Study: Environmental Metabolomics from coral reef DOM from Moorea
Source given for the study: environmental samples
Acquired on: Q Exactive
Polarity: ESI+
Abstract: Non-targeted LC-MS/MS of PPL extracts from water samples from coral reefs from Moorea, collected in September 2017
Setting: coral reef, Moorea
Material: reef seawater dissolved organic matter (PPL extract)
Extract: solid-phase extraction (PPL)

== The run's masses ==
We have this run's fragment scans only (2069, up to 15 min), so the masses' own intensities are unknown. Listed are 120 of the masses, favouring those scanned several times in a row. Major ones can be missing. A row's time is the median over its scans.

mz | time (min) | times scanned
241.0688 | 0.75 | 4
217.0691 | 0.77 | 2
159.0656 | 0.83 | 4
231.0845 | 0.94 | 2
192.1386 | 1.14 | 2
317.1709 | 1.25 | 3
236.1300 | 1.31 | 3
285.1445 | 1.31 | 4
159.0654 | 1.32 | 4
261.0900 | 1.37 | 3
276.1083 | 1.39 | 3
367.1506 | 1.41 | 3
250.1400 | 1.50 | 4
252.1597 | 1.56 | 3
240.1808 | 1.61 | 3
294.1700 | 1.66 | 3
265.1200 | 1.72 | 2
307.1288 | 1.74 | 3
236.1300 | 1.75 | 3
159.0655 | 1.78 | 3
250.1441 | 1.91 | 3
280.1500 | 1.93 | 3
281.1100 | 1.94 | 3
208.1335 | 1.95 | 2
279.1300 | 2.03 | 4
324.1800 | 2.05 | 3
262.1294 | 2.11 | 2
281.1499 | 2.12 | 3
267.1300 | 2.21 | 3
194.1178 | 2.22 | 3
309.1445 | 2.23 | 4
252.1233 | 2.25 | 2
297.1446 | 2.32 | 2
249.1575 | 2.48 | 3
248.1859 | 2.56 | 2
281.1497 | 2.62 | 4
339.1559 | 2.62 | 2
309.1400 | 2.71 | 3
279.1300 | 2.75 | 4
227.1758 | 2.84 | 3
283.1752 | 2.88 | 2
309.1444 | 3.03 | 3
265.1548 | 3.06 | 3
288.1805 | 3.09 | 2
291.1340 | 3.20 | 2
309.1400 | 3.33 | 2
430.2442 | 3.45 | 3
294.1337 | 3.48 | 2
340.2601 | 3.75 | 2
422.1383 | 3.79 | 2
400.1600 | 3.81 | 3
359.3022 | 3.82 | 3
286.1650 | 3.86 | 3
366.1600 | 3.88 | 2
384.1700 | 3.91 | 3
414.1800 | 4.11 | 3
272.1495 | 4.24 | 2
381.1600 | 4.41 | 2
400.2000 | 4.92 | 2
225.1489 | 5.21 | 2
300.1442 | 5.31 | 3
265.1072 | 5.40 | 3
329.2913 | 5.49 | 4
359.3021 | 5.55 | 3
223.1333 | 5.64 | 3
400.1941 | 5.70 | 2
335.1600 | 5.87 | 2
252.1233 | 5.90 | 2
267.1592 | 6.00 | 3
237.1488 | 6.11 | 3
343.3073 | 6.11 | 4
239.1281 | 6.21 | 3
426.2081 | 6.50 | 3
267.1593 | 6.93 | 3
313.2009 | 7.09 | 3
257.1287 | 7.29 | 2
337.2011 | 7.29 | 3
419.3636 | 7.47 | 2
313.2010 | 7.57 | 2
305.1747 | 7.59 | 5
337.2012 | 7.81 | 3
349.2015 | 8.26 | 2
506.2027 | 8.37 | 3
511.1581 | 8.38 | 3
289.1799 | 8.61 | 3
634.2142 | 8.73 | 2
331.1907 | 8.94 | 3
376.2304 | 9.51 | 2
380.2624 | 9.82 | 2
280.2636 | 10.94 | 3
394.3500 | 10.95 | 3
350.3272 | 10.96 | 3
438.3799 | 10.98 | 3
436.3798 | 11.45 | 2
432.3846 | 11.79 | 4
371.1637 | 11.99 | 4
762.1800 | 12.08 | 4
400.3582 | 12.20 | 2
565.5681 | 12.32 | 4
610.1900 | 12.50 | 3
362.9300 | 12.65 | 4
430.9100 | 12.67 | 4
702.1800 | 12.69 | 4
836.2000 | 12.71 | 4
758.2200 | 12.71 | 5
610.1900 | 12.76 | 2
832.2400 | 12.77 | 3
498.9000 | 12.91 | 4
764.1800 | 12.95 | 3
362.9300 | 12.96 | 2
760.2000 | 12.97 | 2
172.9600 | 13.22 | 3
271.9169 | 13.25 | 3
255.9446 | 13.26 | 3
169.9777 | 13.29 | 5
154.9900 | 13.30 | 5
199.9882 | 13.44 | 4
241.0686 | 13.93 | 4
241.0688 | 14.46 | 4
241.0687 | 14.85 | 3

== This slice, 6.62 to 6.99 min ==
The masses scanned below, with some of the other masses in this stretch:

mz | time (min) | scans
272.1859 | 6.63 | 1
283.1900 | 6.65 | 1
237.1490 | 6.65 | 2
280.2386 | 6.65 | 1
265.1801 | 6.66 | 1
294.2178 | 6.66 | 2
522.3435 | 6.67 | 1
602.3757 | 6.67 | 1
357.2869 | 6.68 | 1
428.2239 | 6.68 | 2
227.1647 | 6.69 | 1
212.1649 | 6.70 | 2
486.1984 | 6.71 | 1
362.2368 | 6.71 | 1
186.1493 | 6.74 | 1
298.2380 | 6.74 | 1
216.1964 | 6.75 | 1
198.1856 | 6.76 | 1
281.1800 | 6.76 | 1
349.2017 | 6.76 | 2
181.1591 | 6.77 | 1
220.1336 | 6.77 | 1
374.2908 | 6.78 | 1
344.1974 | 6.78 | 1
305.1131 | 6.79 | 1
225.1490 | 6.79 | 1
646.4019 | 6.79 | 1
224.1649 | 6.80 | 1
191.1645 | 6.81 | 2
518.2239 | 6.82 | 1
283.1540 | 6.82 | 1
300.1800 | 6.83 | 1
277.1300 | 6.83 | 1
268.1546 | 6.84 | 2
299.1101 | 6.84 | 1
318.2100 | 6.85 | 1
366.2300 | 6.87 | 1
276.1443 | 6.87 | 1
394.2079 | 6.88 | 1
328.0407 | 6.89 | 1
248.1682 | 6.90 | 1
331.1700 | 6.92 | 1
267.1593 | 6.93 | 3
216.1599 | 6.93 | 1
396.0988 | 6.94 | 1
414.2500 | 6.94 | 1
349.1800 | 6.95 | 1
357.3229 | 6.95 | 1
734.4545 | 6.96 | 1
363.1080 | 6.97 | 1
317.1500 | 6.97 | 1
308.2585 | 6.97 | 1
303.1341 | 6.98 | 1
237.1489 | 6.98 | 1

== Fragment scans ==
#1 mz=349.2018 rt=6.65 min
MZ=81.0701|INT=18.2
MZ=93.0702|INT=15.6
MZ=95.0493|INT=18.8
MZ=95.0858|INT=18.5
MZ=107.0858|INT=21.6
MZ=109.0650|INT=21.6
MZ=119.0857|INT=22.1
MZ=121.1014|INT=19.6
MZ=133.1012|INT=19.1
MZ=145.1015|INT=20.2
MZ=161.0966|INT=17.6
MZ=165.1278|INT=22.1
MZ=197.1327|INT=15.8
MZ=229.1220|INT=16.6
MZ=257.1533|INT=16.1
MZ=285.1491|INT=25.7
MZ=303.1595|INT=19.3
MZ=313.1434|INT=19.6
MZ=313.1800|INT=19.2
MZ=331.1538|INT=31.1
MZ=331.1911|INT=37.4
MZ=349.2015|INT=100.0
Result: C20H29O5+; most likely C20H28O5 as [M+H]+. No structure assigned.
Annotated peaks:
81.0701 = C6H9+
93.0702 = C7H9+
95.0493 = C6H7O+
95.0858 = C7H11+
107.0858 = C8H11+
109.0650 = C7H9O+
119.0857 = C9H11+
121.1014 = C9H13+
133.1012 = C10H13+
145.1015 = C11H13+
161.0966 = C11H13O+
165.1278 = C11H17O+
197.1327 = C15H17+
229.1220 = C15H17O2+
257.1533 = C17H21O2+ (loss of C3H8O3)
285.1491 = C18H21O3+
303.1595 = C18H23O4+ (loss of C2H6O)
313.1800 = C20H25O3+ (loss of 2 H2O)
331.1911 = C20H27O4+ (loss of H2O)
349.2015 = C20H29O5+ (precursor)

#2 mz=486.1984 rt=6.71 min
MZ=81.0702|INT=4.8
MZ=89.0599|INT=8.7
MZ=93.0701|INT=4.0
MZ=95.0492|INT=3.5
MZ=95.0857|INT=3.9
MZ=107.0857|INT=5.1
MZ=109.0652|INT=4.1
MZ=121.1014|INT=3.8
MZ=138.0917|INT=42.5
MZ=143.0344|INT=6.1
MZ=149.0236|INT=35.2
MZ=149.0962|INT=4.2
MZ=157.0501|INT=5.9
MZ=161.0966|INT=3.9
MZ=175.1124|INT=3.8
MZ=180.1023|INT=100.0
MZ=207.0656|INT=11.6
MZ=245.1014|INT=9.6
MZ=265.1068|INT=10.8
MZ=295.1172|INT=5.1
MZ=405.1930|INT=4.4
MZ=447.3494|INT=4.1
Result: Ion formula probably C22H32NO11+. This scan alone may not settle the call.
Annotated peaks:
81.0702 = C6H9+
89.0599 = C4H9O2+
93.0701 = C7H9+
107.0857 = C8H11+
109.0652 = C7H9O+
143.0344 = C6H7O4+
149.0236 = C8H5O3+
149.0962 = C10H13O+
157.0501 = C7H9O4+
180.1023 = C10H14NO2+
207.0656 = C11H11O4+
245.1014 = C11H17O6+
265.1068 = C14H17O5+
295.1172 = C15H19O6+

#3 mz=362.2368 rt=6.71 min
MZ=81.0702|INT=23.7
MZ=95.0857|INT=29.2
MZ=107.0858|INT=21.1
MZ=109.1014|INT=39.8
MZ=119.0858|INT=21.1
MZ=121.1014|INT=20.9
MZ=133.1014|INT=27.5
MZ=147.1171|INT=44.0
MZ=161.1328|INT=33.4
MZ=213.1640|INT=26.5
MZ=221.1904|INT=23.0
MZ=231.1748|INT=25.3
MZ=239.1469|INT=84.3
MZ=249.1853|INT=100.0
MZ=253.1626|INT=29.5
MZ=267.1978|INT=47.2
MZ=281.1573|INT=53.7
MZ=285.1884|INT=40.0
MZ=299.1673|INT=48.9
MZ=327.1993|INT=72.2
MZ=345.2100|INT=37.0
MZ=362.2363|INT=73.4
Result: Ion formula probably C18H36NO4S+.
Annotated peaks:
81.0702 = C6H9+
95.0857 = C7H11+
107.0858 = C8H11+
109.1014 = C8H13+
119.0858 = C9H11+
121.1014 = C9H13+
133.1014 = C10H13+
147.1171 = C11H15+
161.1328 = C12H17+
213.1640 = C16H21+
221.1904 = C15H25O+
231.1748 = C16H23O+
249.1853 = C16H25O2+
253.1626 = C15H25OS+
281.1573 = C16H25O2S+
285.1884 = C16H29O2S+ (loss of C2H7NO2)
299.1673 = C16H27O3S+
327.1993 = C18H31O3S+ (loss of H2O + NH3)
345.2100 = C18H33O4S+ (loss of NH3)
362.2363 = C18H36NO4S+ (precursor)

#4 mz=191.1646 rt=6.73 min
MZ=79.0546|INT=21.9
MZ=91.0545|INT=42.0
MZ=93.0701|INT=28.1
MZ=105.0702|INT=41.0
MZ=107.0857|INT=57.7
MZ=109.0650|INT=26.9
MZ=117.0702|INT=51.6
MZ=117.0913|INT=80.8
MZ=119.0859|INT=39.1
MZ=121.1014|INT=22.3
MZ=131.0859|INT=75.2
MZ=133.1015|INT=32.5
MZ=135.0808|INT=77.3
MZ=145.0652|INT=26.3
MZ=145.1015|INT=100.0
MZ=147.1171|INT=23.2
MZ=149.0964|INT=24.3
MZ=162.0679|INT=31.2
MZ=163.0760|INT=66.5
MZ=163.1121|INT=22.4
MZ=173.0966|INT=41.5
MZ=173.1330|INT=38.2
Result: C10H23O3+; most likely C10H22O3 as [M+H]+. No structure assigned. Some main peaks are unassigned, so the spectrum may be mixed.

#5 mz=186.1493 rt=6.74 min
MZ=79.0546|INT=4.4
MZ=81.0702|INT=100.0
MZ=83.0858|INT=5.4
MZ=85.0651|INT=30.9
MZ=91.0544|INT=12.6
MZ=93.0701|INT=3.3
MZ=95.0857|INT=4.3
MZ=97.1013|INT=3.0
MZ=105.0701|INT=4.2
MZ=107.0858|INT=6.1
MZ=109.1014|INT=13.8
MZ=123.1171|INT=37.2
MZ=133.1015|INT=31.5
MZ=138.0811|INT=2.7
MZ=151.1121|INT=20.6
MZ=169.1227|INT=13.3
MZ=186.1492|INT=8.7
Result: Ion formula C10H20NO2+; adduct and structure open.
Annotated peaks:
79.0546 = C6H7+
81.0702 = C6H9+
83.0858 = C6H11+
85.0651 = C5H9O+
91.0544 = C7H7+
95.0857 = C7H11+ (loss of C3H9NO2)
105.0701 = C8H9+
107.0858 = C8H11+
109.1014 = C8H13+ (loss of C2H7NO2)
123.1171 = C9H15+ (loss of CH5NO2)
133.1015 = C10H13+ (loss of 2 H2O + NH3)
151.1121 = C10H15O+ (loss of H2O + NH3)
169.1227 = C10H17O2+ (loss of NH3)
186.1492 = C10H20NO2+ (precursor)

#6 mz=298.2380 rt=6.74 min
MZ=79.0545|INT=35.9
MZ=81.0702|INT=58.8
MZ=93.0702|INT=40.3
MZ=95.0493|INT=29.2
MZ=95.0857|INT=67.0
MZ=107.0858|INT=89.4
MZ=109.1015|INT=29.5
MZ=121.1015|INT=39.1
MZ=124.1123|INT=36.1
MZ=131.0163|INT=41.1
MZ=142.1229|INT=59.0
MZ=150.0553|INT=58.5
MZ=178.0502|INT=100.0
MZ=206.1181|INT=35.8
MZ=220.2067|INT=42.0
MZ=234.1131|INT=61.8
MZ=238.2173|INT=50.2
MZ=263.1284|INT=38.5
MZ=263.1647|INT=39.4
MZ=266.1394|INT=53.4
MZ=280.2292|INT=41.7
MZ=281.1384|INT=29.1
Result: Ion formula C17H32NO3+; adduct and structure open.
Annotated peaks:
79.0545 = C6H7+
81.0702 = C6H9+
93.0702 = C7H9+
95.0493 = C6H7O+
95.0857 = C7H11+
107.0858 = C8H11+
109.1015 = C8H13+
121.1015 = C9H13+
124.1123 = C8H14N+
142.1229 = C8H16NO+
220.2067 = C15H26N+ (loss of C2H6O3)
238.2173 = C15H28NO+ (loss of C2H4O2)

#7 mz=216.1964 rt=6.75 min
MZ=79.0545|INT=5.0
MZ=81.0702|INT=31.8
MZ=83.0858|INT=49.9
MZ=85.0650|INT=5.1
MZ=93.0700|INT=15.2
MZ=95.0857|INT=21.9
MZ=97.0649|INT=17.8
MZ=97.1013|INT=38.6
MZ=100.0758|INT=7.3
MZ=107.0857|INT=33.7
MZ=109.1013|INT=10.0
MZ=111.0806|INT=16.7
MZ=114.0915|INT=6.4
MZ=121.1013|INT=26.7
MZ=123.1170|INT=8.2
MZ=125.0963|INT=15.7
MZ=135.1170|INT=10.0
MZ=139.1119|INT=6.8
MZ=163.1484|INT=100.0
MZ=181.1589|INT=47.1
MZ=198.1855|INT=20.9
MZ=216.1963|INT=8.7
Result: Ion formula C12H26NO2+; adduct and structure open.
Annotated peaks:
79.0545 = C6H7+
81.0702 = C6H9+
83.0858 = C6H11+
85.0650 = C5H9O+
93.0700 = C7H9+
95.0857 = C7H11+
97.0649 = C6H9O+
97.1013 = C7H13+
100.0758 = C5H10NO+
107.0857 = C8H11+
109.1013 = C8H13+
111.0806 = C7H11O+
114.0915 = C6H12NO+
121.1013 = C9H13+
123.1170 = C9H15+
135.1170 = C10H15+
139.1119 = C9H15O+
163.1484 = C12H19+ (loss of 2 H2O + NH3)
181.1589 = C12H21O+ (loss of H2O + NH3)
198.1855 = C12H24NO+ (loss of H2O)
216.1963 = C12H26NO2+ (precursor)

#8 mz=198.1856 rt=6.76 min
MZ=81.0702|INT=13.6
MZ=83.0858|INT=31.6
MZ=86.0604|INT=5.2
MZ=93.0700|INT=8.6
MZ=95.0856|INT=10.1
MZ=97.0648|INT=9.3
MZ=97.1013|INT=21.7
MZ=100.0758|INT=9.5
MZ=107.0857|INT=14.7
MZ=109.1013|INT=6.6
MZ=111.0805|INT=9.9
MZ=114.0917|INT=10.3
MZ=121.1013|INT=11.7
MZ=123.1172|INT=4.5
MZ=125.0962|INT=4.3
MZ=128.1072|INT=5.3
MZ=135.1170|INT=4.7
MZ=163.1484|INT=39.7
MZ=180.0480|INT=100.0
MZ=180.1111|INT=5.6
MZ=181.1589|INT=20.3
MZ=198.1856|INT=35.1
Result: Ion formula C12H24NO+; adduct and structure open.
Annotated peaks:
81.0702 = C6H9+
83.0858 = C6H11+
86.0604 = C4H8NO+
93.0700 = C7H9+
95.0856 = C7H11+
97.0648 = C6H9O+
97.1013 = C7H13+
100.0758 = C5H10NO+ (loss of C7H14)
107.0857 = C8H11+
109.1013 = C8H13+ (loss of C4H11NO)
111.0805 = C7H11O+ (loss of C5H13N)
114.0917 = C6H12NO+ (loss of C6H12)
121.1013 = C9H13+
123.1172 = C9H15+ (loss of C3H9NO)
125.0962 = C8H13O+ (loss of C4H11N)
128.1072 = C7H14NO+ (loss of C5H10)
135.1170 = C10H15+
163.1484 = C12H19+ (loss of H2O + NH3)
181.1589 = C12H21O+ (loss of NH3)
198.1856 = C12H24NO+ (precursor)

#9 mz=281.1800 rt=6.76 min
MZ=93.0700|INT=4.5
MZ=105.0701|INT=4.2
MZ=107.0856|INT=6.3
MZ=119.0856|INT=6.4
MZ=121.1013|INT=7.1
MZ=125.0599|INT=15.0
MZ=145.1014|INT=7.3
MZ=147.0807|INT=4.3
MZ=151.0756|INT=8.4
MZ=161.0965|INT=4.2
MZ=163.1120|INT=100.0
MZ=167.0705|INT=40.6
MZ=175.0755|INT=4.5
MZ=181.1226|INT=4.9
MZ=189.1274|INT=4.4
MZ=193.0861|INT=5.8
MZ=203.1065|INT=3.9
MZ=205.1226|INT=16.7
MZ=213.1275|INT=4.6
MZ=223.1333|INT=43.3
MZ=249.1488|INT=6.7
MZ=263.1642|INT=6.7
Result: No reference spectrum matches. Formula: undetermined. By mass alone: 145.1014 C11H13+, 121.1013 C9H13+, 119.0856 C9H11+, 107.0856 C8H11+.

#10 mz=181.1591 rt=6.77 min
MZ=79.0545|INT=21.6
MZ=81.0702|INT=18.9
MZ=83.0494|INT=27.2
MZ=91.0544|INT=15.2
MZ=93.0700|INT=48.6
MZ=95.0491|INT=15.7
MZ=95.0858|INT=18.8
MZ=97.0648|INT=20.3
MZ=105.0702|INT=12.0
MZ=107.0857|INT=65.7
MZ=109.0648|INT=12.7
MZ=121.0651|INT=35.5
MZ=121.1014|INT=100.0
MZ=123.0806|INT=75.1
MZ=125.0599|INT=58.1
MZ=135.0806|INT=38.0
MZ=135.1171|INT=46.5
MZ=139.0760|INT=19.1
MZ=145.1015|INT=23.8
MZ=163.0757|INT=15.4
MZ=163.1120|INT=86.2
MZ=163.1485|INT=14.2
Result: Ion formula C12H21O+; adduct and structure open.
Annotated peaks:
79.0545 = C6H7+
81.0702 = C6H9+
83.0494 = C5H7O+ (loss of C7H14)
91.0544 = C7H7+
93.0700 = C7H9+ (loss of C5H12O)
95.0491 = C6H7O+ (loss of C6H14)
95.0858 = C7H11+ (loss of C5H10O)
97.0648 = C6H9O+ (loss of C6H12)
107.0857 = C8H11+ (loss of C4H10O)
109.0648 = C7H9O+ (loss of C5H12)
121.1014 = C9H13+ (loss of C3H8O)
123.0806 = C8H11O+ (loss of C4H10)
135.1171 = C10H15+ (loss of C2H6O)
163.1485 = C12H19+ (loss of H2O)

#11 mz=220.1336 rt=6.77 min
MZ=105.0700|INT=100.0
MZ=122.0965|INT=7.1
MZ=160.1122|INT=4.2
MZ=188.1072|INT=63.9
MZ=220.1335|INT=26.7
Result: C13H18NO2+; most likely C13H17NO2 as [M+H]+. No structure assigned.
Annotated peaks:
105.0700 = C8H9+
122.0965 = C8H12N+ (loss of C5H6O2)
160.1122 = C11H14N+ (loss of C2H4O2)
188.1072 = C12H14NO+ (loss of CH4O)
220.1335 = C13H18NO2+ (precursor)

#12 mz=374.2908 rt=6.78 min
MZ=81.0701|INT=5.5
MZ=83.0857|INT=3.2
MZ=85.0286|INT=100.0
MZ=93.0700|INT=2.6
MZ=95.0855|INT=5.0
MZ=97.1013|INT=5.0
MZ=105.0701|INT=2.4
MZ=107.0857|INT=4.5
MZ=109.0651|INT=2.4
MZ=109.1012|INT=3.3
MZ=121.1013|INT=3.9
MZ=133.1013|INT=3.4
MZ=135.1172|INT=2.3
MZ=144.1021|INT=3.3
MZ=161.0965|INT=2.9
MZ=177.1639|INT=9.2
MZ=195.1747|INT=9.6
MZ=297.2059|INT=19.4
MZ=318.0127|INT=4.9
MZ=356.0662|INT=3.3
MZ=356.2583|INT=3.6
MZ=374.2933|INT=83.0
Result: Level 3: CAR 13:0;O | C20H39NO5 | [M+H]+.
Annotated peaks:
81.0701 = C6H9+
85.0286 = C4H5O2+
95.0855 = C7H11+
97.1013 = C7H13+
107.0857 = C8H11+
177.1639 = C13H21+
195.1747 = C13H23O+
297.2059 = C17H29O4+
374.2933 = C20H40NO5+ (precursor)

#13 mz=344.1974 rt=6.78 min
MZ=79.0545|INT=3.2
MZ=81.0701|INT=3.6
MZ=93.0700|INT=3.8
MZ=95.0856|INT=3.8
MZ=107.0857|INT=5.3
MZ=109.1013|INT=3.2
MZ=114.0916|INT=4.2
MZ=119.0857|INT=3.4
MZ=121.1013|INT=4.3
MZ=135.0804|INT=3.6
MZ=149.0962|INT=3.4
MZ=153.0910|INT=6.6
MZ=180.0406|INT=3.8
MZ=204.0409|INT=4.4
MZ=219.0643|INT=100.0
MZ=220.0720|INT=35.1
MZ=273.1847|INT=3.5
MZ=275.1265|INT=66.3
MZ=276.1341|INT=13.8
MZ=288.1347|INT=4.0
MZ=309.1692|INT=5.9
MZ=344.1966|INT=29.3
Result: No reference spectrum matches. Candidate ion formulas, none certain: C19H26N3O3+, score 0.82. If right, neutral C19H25N3O3, [M+H]+. If C19H26N3O3+: peaks explained: 276.1341 C14H18N3O3+, 220.0720 C10H10N3O3+, 204.0409 C9H6N3O3+, 153.0910 C9H13O2+, 121.1013 C9H13+, 114.0916 C6H12NO+, 107.0857 C8H11+. Neutral losses: C5H8 to 276.1341.

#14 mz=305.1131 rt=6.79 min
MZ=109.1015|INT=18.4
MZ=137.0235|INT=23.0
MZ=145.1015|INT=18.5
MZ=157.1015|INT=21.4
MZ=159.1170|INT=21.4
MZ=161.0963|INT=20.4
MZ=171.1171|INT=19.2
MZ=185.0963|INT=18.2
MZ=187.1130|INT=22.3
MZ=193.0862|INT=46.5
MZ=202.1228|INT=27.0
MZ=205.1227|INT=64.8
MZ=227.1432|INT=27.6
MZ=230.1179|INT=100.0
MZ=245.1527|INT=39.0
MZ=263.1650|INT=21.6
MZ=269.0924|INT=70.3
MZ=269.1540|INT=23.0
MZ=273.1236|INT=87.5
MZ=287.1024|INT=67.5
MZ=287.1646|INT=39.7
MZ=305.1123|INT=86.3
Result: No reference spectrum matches. Candidate ion formulas, none certain: C15H17N2O5+, score 0.83. If right, neutral C15H16N2O5, [M+H]+. If C15H17N2O5+: fragment formulas: 287.1024 C15H15N2O4+, 269.0924 C15H13N2O3+, 230.1179 C14H16NO2+, 205.1227 C13H17O2+, 202.1228 C13H16NO+, 193.0862 C11H13O3+, 187.1130 C13H15O+, 185.0963 C13H13O+, 171.1171 C13H15+, 161.0963 C11H13O+, 159.1170 C12H15+, 157.1015 C12H13+, 145.1015 C11H13+, 137.0235 C7H5O3+, 109.1015 C8H13+. Neutral losses: H2O to 287.1024, 2 H2O to 269.0924.

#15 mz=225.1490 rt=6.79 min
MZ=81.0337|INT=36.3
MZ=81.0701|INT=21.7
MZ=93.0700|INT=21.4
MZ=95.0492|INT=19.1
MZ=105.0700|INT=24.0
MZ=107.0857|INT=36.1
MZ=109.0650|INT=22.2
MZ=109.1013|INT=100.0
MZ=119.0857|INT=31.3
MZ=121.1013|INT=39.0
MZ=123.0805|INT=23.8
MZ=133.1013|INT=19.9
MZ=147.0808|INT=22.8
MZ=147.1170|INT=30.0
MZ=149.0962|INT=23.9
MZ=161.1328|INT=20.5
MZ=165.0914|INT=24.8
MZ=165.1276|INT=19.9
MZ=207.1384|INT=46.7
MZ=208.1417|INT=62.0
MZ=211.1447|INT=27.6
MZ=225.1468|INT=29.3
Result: C13H21O3+; most likely C13H20O3 as [M+H]+. No structure assigned.
Annotated peaks:
81.0337 = C5H5O+
81.0701 = C6H9+
93.0700 = C7H9+
95.0492 = C6H7O+
105.0700 = C8H9+
107.0857 = C8H11+
109.0650 = C7H9O+
109.1013 = C8H13+
119.0857 = C9H11+
121.1013 = C9H13+
123.0805 = C8H11O+
133.1013 = C10H13+ (loss of C3H8O3)
147.0808 = C10H11O+
147.1170 = C11H15+ (loss of C2H6O3)
149.0962 = C10H13O+ (loss of C3H8O2)
161.1328 = C12H17+ (loss of CH2O2 + H2O)
165.0914 = C10H13O2+ (loss of C3H8O)
165.1276 = C11H17O+ (loss of C2H4O2)
207.1384 = C13H19O2+ (loss of H2O)
225.1468 = C13H21O3+ (precursor)

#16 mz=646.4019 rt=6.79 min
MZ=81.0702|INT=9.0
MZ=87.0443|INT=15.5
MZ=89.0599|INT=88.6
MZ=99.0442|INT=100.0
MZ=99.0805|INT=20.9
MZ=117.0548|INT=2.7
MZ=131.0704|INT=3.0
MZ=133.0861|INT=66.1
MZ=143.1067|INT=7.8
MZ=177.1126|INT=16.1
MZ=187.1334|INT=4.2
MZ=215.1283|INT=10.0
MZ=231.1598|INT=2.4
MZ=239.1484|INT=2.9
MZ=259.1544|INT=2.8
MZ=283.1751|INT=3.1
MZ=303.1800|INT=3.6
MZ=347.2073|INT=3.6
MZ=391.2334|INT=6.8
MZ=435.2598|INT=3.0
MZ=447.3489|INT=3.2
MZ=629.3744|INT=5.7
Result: C29H60NO14+; most likely C29H56O14 as [M+NH4]+. No structure assigned. Class: Carboxylic acids and derivatives.
Structure candidates for C29H56O14 [M+NH4]+, most likely first:
C#CCOCCOCCOCCOCCOCCOCCOCCOCCOCCOCCOCCOCCOCCO: 0.21
none of these: 0.79
Annotated peaks:
81.0702 = C6H9+
87.0443 = C4H7O2+
89.0599 = C4H9O2+
99.0442 = C5H7O2+
99.0805 = C6H11O+
133.0861 = C6H13O3+
143.1067 = C8H15O2+
177.1126 = C8H17O4+
187.1334 = C10H19O3+
215.1283 = C11H19O4+
629.3744 = C29H57O14+ (loss of NH3)

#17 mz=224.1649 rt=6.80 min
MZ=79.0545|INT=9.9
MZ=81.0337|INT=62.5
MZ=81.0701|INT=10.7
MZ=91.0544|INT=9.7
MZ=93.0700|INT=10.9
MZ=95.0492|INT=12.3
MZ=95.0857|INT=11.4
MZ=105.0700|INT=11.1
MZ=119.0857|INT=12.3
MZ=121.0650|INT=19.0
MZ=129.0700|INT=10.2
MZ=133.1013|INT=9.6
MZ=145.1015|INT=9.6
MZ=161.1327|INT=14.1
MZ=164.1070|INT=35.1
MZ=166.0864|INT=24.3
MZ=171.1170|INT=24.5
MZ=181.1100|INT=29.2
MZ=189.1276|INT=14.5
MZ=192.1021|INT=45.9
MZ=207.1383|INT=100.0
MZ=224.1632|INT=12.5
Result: Ion formula C13H22NO2+; adduct and structure open.
Annotated peaks:
79.0545 = C6H7+
81.0337 = C5H5O+
81.0701 = C6H9+
91.0544 = C7H7+
93.0700 = C7H9+
95.0492 = C6H7O+
95.0857 = C7H11+
105.0700 = C8H9+
119.0857 = C9H11+
121.0650 = C8H9O+
129.0700 = C10H9+
133.1013 = C10H13+ (loss of C3H9NO2)
145.1015 = C11H13+
161.1327 = C12H17+ (loss of CH5NO2)
164.1070 = C10H14NO+ (loss of C3H8O)
166.0864 = C9H12NO2+ (loss of C4H10)
171.1170 = C13H15+ (loss of 2 H2O + NH3)
181.1100 = C10H15NO2+•
189.1276 = C13H17O+ (loss of H2O + NH3)
207.1383 = C13H19O2+ (loss of NH3)
224.1632 = C13H22NO2+ (precursor)

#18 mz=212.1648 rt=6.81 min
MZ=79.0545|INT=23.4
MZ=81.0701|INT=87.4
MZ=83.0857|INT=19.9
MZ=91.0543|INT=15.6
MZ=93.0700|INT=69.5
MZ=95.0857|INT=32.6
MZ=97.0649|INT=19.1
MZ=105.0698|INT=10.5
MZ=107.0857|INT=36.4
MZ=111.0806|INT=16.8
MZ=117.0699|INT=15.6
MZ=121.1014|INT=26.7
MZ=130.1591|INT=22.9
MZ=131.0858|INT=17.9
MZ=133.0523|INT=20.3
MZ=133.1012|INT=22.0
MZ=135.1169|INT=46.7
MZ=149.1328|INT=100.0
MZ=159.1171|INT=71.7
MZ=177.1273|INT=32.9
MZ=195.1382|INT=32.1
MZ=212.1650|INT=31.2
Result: Ion formula C12H22NO2+; adduct and structure open.
Annotated peaks:
79.0545 = C6H7+
81.0701 = C6H9+
83.0857 = C6H11+
91.0543 = C7H7+
93.0700 = C7H9+
95.0857 = C7H11+
97.0649 = C6H9O+
105.0698 = C8H9+
107.0857 = C8H11+
111.0806 = C7H11O+
117.0699 = C9H9+
121.1014 = C9H13+ (loss of C3H9NO2)
130.1591 = C8H20N+ (loss of C4H2O2)
131.0858 = C10H11+
133.1012 = C10H13+
135.1169 = C10H15+ (loss of C2H7NO2)
149.1328 = C11H17+ (loss of CH5NO2)
159.1171 = C12H15+ (loss of 2 H2O + NH3)
177.1273 = C12H17O+ (loss of H2O + NH3)
195.1382 = C12H19O2+ (loss of NH3)
212.1650 = C12H22NO2+ (precursor)

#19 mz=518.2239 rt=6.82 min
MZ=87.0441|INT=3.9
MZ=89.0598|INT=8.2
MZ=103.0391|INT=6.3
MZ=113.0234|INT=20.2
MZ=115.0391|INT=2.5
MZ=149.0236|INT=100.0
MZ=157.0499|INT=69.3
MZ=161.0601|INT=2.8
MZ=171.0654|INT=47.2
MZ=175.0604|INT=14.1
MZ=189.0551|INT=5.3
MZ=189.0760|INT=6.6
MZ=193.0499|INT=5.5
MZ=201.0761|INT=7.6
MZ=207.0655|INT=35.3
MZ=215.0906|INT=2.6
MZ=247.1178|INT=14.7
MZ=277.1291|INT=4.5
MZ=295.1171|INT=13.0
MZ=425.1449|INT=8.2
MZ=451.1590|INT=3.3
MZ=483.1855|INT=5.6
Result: C23H36NO12+; most likely C23H32O12 as [M+NH4]+. No structure assigned.
Annotated peaks:
89.0598 = C4H9O2+
103.0391 = C4H7O3+
113.0234 = C5H5O3+
149.0236 = C8H5O3+
157.0499 = C7H9O4+
171.0654 = C8H11O4+
175.0604 = C7H11O5+
189.0551 = C11H9O3+
189.0760 = C8H13O5+
193.0499 = C10H9O4+
201.0761 = C9H13O5+
207.0655 = C11H11O4+
247.1178 = C11H19O6+
277.1291 = C12H21O7+
295.1171 = C15H19O6+
425.1449 = C20H25O10+
483.1855 = C23H31O11+ (loss of H2O + NH3)

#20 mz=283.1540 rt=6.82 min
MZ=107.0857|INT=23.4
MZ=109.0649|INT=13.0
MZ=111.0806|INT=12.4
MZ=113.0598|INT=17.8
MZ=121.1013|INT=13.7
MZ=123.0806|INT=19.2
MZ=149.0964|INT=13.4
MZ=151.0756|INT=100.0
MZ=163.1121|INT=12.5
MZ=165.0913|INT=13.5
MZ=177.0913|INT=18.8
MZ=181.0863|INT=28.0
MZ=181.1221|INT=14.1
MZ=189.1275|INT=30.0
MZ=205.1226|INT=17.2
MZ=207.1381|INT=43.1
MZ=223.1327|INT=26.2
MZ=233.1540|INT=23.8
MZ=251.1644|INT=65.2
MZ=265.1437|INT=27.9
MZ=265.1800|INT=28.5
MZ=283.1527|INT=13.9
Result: Ion formula C15H23O5+; adduct and structure open.
Annotated peaks:
107.0857 = C8H11+
109.0649 = C7H9O+
111.0806 = C7H11O+
113.0598 = C6H9O2+
121.1013 = C9H13+
123.0806 = C8H11O+
149.0964 = C10H13O+
151.0756 = C9H11O2+
163.1121 = C11H15O+
165.0913 = C10H13O2+
177.0913 = C11H13O2+
181.0863 = C10H13O3+
181.1221 = C11H17O2+
189.1275 = C13H17O+ (loss of C2H6O4)
205.1226 = C13H17O2+ (loss of C2H6O3)
207.1381 = C13H19O2+ (loss of C2H4O3)
223.1327 = C13H19O3+ (loss of C2H4O2)
265.1437 = C15H21O4+ (loss of H2O)
283.1527 = C15H23O5+ (precursor)

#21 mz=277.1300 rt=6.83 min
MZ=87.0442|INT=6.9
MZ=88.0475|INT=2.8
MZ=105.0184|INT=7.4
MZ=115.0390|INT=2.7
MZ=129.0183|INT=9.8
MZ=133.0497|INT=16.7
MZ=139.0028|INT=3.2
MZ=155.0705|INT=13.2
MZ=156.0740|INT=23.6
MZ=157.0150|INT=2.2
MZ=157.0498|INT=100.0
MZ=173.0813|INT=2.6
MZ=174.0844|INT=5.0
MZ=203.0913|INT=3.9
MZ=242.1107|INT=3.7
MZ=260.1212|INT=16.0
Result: Tentatively Triethyl citrate, CCOC(=O)CC(O)(CC(=O)OCC)C(=O)OCC or a related isomer (C12H20O7, [M+H]+).
Structure candidates for C12H20O7 [M+H]+, most likely first:
Triethyl citrate, CCOC(=O)CC(O)(CC(=O)OCC)C(=O)OCC: 0.20
none of these: 0.80
Annotated peaks:
87.0442 = C4H7O2+
105.0184 = C3H5O4+
129.0183 = C5H5O4+
133.0497 = C5H9O4+
155.0705 = C8H11O3+
157.0498 = C7H9O4+

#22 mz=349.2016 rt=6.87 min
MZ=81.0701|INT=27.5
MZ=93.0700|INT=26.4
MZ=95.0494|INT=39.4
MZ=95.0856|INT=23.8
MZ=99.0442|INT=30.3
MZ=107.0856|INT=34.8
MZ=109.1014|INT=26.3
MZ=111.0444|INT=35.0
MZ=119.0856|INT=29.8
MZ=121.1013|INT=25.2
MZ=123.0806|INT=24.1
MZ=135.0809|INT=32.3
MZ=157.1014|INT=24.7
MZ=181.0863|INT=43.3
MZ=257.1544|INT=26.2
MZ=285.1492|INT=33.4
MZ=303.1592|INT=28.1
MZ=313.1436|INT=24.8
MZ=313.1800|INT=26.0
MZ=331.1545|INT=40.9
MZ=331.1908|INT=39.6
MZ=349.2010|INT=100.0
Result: C20H29O5+; most likely C20H28O5 as [M+H]+. No structure assigned.
Annotated peaks:
81.0701 = C6H9+
93.0700 = C7H9+
95.0494 = C6H7O+
95.0856 = C7H11+
99.0442 = C5H7O2+
107.0856 = C8H11+
109.1014 = C8H13+
111.0444 = C6H7O2+
119.0856 = C9H11+
121.1013 = C9H13+
123.0806 = C8H11O+
135.0809 = C9H11O+
157.1014 = C12H13+
181.0863 = C10H13O3+
257.1544 = C17H21O2+ (loss of C3H8O3)
285.1492 = C18H21O3+
303.1592 = C18H23O4+ (loss of C2H6O)
313.1800 = C20H25O3+ (loss of 2 H2O)
331.1908 = C20H27O4+ (loss of H2O)
349.2010 = C20H29O5+ (precursor)

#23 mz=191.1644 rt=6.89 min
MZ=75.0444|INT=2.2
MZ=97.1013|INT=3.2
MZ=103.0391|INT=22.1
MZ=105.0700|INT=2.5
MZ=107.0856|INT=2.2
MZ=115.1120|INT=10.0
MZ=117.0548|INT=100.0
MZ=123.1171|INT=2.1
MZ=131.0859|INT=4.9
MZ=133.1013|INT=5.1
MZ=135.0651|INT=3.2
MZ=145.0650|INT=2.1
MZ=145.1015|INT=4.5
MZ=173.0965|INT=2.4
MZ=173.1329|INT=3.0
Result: Ion formula C10H23O3+; adduct and structure open. This scan alone may not settle the call. Some main peaks are unassigned, so the spectrum may be mixed.

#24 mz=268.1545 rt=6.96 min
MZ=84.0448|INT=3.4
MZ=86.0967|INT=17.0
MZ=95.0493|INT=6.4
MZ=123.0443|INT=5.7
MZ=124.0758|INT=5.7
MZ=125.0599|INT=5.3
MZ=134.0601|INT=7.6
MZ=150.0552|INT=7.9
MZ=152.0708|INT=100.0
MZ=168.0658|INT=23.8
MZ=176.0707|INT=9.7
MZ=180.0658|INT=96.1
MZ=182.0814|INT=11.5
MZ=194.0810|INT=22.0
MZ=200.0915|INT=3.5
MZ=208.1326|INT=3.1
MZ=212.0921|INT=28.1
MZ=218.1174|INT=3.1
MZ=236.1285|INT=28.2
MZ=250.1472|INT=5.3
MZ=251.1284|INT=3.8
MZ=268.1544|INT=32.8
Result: Ion formula C14H22NO4+; adduct and structure open.
Annotated peaks:
86.0967 = C5H12N+
95.0493 = C6H7O+
123.0443 = C7H7O2+
124.0758 = C7H10NO+
125.0599 = C7H9O2+
134.0601 = C8H8NO+
150.0552 = C8H8NO2+
152.0708 = C8H10NO2+
168.0658 = C8H10NO3+
180.0658 = C9H10NO3+ (loss of C5H12O)
182.0814 = C9H12NO3+ (loss of C5H10O)
194.0810 = C10H12NO3+ (loss of C4H10O)
212.0921 = C10H14NO4+ (loss of C4H8)
236.1285 = C13H18NO3+ (loss of CH4O)
268.1544 = C14H22NO4+ (precursor)

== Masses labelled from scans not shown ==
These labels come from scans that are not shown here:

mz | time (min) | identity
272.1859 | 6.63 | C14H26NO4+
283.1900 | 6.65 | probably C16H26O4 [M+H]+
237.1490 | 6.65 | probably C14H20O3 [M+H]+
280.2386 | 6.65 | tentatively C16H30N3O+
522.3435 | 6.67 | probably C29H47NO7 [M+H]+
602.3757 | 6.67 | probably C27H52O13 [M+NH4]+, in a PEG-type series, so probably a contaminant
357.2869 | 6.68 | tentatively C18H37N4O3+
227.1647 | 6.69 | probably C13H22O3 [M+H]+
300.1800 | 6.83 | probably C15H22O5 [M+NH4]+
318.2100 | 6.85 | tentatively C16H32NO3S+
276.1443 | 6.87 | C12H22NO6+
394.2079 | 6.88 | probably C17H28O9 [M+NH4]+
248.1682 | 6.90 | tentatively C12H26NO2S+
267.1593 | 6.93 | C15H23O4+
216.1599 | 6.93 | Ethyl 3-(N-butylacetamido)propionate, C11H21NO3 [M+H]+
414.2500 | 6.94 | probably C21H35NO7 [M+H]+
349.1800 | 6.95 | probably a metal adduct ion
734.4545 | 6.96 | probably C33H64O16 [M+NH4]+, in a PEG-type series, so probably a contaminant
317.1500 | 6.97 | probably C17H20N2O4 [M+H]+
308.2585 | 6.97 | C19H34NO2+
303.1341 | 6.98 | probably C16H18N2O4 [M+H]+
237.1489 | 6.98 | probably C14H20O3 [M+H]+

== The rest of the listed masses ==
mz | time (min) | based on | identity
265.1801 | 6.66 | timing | probably [M+H-H2O]+ of the molecule that gives 283.1900 (C16H26O4)
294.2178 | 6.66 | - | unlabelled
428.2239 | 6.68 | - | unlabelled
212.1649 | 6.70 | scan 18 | C12H22NO2+
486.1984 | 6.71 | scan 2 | tentatively C22H32NO11+
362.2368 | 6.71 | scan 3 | tentatively C18H36NO4S+
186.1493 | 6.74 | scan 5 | C10H20NO2+
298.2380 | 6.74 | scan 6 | C17H32NO3+
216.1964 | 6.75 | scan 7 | C12H26NO2+
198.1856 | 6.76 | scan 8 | C12H24NO+
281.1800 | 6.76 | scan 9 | unlabelled
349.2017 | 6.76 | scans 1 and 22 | probably C20H28O5 [M+H]+
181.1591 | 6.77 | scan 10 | C12H21O+
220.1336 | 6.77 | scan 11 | probably C13H17NO2 [M+H]+
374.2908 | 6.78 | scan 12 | CAR 13:0;O, C20H39NO5 [M+H]+
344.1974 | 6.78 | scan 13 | unlabelled
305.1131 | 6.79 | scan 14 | unlabelled
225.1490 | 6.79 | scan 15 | probably C13H20O3 [M+H]+
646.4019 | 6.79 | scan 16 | probably C29H56O14 [M+NH4]+, in a PEG-type series, so probably a contaminant
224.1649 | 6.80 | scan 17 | C13H22NO2+
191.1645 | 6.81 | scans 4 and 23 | probably C10H22O3 [M+H]+ (the spectrum may be mixed)
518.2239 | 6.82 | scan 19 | probably C23H32O12 [M+NH4]+
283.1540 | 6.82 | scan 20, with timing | probably [M+H]+ of the molecule that gives 300.1800 (C15H22O5)
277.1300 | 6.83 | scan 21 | tentatively Triethyl citrate or an isomer, C12H20O7 [M+H]+, usually a lab contaminant
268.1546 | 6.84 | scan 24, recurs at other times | C14H22NO4+ (perhaps background, or a peak's tail)
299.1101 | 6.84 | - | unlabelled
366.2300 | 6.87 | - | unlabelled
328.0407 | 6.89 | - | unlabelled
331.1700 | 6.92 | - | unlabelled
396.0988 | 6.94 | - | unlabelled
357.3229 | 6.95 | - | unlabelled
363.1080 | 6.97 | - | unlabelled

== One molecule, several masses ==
- At 6.65 min, 2 masses probably come from one molecule, C16H26O4: 283.1900 [M+H]+ and 265.1801 [M+H-H2O]+.
- At 6.83 min, 2 masses probably come from one molecule, C15H22O5: 300.1800 [M+NH4]+ and 283.1540 [M+H]+.